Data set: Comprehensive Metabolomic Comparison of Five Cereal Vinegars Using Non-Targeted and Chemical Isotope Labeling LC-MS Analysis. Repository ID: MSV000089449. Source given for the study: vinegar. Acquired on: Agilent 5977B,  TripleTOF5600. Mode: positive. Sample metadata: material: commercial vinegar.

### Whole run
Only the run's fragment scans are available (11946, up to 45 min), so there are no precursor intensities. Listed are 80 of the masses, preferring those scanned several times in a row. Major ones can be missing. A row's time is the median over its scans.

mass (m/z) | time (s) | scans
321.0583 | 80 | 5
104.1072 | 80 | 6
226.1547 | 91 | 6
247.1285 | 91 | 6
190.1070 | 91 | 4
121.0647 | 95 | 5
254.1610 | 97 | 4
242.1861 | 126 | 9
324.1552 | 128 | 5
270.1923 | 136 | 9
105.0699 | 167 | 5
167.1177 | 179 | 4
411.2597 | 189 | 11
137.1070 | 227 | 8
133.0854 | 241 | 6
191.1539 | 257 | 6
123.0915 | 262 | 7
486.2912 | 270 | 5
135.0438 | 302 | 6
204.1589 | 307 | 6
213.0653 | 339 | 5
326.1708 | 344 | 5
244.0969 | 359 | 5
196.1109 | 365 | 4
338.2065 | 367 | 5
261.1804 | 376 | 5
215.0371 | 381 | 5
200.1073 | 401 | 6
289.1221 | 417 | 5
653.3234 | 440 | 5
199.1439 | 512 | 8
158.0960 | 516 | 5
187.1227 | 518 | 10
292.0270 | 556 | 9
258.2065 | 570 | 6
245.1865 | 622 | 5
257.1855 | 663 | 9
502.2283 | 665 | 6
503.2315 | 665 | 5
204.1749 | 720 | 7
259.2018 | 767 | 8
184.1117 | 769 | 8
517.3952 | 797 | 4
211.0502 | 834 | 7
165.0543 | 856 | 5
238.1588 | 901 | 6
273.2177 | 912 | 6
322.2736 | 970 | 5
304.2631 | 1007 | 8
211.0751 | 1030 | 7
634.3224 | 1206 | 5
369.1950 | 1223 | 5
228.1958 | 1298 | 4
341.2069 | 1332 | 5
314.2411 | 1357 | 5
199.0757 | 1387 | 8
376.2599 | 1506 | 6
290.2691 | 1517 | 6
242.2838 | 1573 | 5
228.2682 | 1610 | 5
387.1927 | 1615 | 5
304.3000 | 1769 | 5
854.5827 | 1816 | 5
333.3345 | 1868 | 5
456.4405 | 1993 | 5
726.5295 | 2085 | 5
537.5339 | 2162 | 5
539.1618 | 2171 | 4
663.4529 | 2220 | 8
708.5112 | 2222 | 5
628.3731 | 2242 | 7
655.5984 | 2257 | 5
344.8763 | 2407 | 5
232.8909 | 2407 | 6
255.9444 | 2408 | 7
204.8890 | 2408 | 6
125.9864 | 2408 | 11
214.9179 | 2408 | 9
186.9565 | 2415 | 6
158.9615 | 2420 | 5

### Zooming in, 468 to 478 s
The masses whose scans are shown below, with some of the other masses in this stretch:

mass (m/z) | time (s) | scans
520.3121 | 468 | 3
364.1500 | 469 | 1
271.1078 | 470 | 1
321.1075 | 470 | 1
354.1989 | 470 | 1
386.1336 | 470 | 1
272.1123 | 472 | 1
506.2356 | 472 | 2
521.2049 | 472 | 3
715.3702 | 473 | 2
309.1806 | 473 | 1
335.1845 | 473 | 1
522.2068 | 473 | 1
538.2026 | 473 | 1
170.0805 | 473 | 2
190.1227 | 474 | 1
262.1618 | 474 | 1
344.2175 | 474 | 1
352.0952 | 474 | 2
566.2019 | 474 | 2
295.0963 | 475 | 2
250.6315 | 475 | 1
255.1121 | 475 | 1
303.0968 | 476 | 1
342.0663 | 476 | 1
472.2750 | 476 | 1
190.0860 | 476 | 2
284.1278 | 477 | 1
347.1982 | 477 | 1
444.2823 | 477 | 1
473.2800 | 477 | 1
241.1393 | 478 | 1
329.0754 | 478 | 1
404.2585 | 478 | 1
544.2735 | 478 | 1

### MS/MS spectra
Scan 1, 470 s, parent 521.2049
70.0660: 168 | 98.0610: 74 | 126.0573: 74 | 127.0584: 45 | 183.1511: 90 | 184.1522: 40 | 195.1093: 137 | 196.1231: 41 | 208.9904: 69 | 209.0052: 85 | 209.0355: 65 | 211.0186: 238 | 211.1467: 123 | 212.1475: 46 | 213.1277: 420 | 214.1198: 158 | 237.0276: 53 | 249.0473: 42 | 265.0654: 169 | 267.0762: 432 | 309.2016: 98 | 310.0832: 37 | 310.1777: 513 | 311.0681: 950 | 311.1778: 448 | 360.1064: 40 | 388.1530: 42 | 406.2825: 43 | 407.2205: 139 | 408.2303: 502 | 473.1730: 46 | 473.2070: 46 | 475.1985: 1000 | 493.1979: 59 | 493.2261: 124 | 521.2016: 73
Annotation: Fragments with one fitting formula: 98.0610 C5H8NO+, 70.0660 C4H8N+.

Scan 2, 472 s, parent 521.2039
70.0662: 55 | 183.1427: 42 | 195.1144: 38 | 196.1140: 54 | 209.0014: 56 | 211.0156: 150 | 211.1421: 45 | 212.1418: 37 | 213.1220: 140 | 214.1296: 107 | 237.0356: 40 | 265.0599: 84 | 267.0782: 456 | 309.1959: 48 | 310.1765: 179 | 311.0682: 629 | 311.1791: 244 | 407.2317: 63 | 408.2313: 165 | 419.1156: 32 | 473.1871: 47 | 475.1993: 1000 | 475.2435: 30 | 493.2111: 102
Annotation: Neutral losses: CO to 493.2111, CH2O2 to 475.1993. Fragments with one fitting formula: 70.0662 C4H8N+.

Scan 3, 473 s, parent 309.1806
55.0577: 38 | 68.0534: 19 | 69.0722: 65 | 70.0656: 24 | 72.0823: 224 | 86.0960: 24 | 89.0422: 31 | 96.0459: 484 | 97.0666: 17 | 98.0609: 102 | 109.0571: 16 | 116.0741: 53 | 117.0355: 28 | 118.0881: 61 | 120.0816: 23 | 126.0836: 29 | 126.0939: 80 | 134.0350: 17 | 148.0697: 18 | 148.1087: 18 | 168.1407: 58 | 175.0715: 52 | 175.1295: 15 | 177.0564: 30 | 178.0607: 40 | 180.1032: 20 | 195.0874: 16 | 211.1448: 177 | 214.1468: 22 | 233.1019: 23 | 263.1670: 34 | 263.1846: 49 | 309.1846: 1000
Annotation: Fragments with one fitting formula: 98.0609 C5H8NO+, 86.0960 C5H12N+.

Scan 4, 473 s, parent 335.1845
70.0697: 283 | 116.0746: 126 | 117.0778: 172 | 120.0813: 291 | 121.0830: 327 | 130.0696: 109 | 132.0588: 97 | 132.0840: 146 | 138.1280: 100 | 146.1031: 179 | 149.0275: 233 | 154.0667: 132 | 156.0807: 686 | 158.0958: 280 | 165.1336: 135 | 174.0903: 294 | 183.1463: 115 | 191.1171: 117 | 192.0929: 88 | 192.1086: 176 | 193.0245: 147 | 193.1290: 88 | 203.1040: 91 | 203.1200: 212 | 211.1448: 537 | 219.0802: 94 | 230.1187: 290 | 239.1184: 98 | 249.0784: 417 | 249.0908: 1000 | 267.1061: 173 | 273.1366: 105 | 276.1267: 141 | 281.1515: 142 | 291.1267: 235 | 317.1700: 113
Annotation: Fragments with one fitting formula: 156.0807 C11H10N+, 138.1280 C9H16N+, 120.0813 C8H10N+.

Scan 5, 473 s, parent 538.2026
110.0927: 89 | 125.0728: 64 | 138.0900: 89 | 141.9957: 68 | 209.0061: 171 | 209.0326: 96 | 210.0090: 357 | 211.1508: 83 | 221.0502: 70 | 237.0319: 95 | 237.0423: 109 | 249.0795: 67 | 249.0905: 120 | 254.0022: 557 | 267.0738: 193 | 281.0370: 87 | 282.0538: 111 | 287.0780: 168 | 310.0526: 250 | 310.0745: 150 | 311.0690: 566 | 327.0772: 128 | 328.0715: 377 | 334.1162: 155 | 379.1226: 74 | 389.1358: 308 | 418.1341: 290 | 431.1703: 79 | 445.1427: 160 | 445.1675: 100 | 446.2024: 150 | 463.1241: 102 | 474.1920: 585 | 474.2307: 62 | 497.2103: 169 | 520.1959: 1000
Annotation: Neutral losses: H2O to 520.1959. Candidate ion formulas, none certain: C25H36N3O6S2+, score 0.13.

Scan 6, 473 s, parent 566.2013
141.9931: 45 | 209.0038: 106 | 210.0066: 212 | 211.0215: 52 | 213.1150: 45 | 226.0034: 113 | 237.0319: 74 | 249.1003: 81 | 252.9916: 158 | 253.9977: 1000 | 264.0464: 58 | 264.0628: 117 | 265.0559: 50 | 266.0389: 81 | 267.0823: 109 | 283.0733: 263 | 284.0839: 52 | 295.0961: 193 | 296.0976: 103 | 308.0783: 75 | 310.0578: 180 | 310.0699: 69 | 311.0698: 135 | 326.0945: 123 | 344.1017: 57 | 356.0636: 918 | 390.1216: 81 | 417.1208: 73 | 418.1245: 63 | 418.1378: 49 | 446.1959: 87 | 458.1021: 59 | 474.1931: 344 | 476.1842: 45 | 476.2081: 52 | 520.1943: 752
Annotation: Candidate ion formulas, none certain: C22H36N3O12S+, score 0.17.

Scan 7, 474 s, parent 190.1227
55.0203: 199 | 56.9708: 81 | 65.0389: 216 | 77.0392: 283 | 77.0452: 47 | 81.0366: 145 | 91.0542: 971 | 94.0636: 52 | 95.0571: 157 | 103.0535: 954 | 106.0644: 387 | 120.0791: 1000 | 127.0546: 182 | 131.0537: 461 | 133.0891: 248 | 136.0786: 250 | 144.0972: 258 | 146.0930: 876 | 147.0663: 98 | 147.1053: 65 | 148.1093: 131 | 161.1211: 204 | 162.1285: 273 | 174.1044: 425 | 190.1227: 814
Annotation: Tentative composition C12H16NO+.
Peak formulas, by exact mass:
- 65.0389 C5H5+
- 77.0392 C6H5+
- 91.0542 C7H7+ (loss of C5H9NO)
- 103.0535 C8H7+ (loss of C4H9NO)
- 106.0644 C7H8N+ (loss of C5H8O)
- 127.0546 C10H7+
- 133.0891 C9H11N+•
- 161.1211 C11H15N+•
- 162.1285 C11H16N+ (loss of CO)
- 174.1044 C12H14O+•
- 190.1227 C12H16NO+ (precursor)

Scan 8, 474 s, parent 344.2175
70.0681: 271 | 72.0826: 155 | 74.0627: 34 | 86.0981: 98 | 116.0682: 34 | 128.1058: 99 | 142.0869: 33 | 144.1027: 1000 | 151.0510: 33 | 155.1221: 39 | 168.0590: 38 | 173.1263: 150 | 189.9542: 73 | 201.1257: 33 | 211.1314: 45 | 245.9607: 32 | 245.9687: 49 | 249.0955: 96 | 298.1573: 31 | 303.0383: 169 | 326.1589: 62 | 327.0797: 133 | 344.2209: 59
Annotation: Tentative composition C16H30N3O5+.
Candidates for C16H29N3O5 [M+H]+, with the chance of each:
- CCOC(=O)C1CCCN1C(=O)C(CC(C)C)NC(=O)C(N)CO (in silico): 0.09
- CCOC(=O)CC(C)C(NC(=O)C(CC(C)C)NC(C)=O)C(N)=O: 0.03
- something else: 0.88
Peak formulas, by exact mass:
- 144.1027 C7H14NO2+
- 344.2209 C16H30N3O5+ (precursor)

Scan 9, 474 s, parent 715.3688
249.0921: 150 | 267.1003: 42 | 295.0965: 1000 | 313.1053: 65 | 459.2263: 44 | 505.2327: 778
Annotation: Candidate ion formulas, none certain: C34H60NaO12S+, score 0.11.

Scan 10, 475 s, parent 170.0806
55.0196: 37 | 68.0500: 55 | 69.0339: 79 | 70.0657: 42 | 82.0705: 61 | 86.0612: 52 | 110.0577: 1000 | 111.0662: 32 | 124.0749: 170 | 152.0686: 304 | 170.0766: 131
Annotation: Tentative composition C8H12NO3+. Some main peaks are unassigned, so the spectrum may be mixed.

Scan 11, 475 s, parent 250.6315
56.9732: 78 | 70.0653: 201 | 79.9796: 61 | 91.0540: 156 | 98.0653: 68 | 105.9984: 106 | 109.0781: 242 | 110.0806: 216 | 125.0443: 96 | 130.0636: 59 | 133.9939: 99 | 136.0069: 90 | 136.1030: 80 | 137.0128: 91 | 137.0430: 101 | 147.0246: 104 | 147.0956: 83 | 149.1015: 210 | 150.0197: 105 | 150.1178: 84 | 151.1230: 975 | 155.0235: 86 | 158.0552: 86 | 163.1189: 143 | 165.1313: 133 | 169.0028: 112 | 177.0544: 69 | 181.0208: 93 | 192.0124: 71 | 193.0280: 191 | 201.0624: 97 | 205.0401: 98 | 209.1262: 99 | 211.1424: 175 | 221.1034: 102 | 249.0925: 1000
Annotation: Unknown.

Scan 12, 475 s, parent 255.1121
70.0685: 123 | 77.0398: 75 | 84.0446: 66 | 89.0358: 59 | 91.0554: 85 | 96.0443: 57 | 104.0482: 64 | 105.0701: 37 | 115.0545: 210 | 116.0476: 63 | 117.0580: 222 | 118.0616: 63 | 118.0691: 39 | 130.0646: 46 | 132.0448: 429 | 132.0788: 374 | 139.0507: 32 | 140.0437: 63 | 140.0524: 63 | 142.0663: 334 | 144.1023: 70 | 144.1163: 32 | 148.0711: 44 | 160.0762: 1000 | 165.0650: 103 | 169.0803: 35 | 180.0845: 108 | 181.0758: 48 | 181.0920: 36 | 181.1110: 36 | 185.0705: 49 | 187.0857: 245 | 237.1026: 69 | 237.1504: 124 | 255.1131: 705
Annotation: Ion C15H15N2O2+, likely [M+H]+ of C15H14N2O2; structure open. Class: Pyrrolidines.
Candidates for C15H14N2O2 [M+H]+, with the chance of each:
- O=C1Nc2ccccc2C12CCNC2c1ccco1 (in silico): 0.17
- something else: 0.83
Peak formulas, by exact mass:
- 77.0398 C6H5+
- 84.0446 C4H6NO+
- 89.0358 C2H5N2O2+
- 91.0554 C7H7+
- 96.0443 C5H6NO+
- 115.0545 C9H7+
- 117.0580 C8H7N+•
- 130.0646 C9H8N+
- 132.0448 C8H6NO+
- 142.0663 C10H8N+
- 160.0762 C10H10NO+ (loss of C5H5NO)
- 181.0758 C12H9N2+ (loss of C3H6O2)
- 185.0705 C11H9N2O+ (loss of C4H6O)
- 187.0857 C11H11N2O+ (loss of C4H4O)
- 237.1026 C15H13N2O+ (loss of H2O)
- 255.1131 C15H15N2O2+ (precursor)

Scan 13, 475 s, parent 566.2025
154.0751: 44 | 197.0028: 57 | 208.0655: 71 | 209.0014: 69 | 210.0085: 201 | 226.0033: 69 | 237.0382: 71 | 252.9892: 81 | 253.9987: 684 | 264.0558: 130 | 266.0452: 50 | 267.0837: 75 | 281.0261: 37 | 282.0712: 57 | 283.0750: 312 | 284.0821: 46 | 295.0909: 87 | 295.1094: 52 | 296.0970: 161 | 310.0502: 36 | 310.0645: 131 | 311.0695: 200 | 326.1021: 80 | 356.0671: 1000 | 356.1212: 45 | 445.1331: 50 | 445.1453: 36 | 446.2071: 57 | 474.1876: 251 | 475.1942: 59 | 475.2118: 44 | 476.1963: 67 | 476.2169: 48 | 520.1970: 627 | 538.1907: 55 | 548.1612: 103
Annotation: Neutral losses: CH2O2 to 520.1970. Candidate ion formulas, none certain: C22H36N3O12S+, score 0.09.

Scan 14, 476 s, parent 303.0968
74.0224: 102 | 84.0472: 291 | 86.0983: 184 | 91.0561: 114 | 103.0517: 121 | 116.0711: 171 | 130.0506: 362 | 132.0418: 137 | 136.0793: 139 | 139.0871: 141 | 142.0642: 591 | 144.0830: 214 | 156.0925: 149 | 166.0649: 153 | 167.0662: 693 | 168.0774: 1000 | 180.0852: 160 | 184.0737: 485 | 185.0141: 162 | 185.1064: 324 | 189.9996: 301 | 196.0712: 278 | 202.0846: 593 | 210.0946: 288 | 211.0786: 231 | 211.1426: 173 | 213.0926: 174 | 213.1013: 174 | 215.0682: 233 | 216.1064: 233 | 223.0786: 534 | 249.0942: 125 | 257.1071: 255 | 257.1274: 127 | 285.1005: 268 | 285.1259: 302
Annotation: Fragments with one fitting formula: 130.0506 C5H8NO3+, 116.0711 C5H10NO2+.

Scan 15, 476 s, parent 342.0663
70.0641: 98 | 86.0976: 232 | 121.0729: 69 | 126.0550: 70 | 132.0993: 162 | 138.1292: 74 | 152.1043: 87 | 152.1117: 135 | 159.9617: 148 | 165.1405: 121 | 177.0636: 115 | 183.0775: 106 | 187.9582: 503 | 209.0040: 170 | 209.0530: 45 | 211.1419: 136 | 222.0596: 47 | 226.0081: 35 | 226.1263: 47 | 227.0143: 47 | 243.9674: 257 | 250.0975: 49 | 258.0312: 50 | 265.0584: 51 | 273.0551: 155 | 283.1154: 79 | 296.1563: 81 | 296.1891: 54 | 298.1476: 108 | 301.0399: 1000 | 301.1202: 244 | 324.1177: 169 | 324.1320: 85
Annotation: Fragments with one fitting formula: 138.1292 C9H16N+, 86.0976 C5H12N+.

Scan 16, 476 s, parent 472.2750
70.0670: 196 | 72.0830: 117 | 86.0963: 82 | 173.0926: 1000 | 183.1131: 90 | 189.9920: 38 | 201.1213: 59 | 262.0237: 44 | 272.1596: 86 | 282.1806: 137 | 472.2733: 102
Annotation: Ion C21H38N5O7+, likely [M+H]+ of C21H37N5O7; structure open. Class: Polypeptides.
Candidates for C21H37N5O7 [M+H]+, with the chance of each:
- CC(C)C(NC(=O)C(N)C(C)O)C(=O)NC(C(=O)N1CCCC1C(=O)NCC(=O)O)C(C)C: 0.06
- CC(C)C(N)C(=O)NC(C(=O)NC(C(=O)N1CCCC1C(=O)NCC(=O)O)C(C)C)C(C)O (in silico): 0.05
- CCC(C)C(N)C(=O)NC(CO)C(=O)NC(C(=O)N1CCCC1C(=O)NCC(=O)O)C(C)C (in silico): 0.04
- something else: 0.85
Peak formulas, by exact mass:
- 86.0963 C5H12N+
- 173.0926 C7H13N2O3+
- 183.1131 C9H15N2O2+
- 272.1596 C12H22N3O4+
- 282.1806 C14H24N3O3+
- 472.2733 C21H38N5O7+ (precursor)

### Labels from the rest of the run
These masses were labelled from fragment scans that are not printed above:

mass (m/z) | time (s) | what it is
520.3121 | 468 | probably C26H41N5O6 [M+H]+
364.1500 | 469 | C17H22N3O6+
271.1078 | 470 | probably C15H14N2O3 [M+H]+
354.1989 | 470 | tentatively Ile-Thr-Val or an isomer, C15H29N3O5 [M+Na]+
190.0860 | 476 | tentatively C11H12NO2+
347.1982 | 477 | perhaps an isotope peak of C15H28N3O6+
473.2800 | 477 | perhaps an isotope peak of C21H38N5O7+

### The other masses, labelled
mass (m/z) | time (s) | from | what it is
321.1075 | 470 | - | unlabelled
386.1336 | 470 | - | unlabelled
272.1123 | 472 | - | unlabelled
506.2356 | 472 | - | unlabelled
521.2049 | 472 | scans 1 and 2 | unlabelled
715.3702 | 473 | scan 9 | unlabelled
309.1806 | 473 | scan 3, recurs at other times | unlabelled (perhaps background, or a peak's tail)
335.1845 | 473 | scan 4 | unlabelled
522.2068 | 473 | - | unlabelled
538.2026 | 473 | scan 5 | unlabelled
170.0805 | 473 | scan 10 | tentatively C8H12NO3+ (the spectrum may be mixed)
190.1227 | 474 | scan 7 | tentatively C12H16NO+
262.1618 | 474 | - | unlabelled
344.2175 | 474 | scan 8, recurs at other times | tentatively C16H30N3O5+ (perhaps background, or a peak's tail)
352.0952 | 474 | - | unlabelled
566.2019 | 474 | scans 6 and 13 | unlabelled
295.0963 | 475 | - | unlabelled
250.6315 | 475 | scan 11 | unlabelled
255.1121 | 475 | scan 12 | probably C15H14N2O2 [M+H]+
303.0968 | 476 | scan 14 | unlabelled
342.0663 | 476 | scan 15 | unlabelled
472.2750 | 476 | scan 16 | probably C21H37N5O7 [M+H]+
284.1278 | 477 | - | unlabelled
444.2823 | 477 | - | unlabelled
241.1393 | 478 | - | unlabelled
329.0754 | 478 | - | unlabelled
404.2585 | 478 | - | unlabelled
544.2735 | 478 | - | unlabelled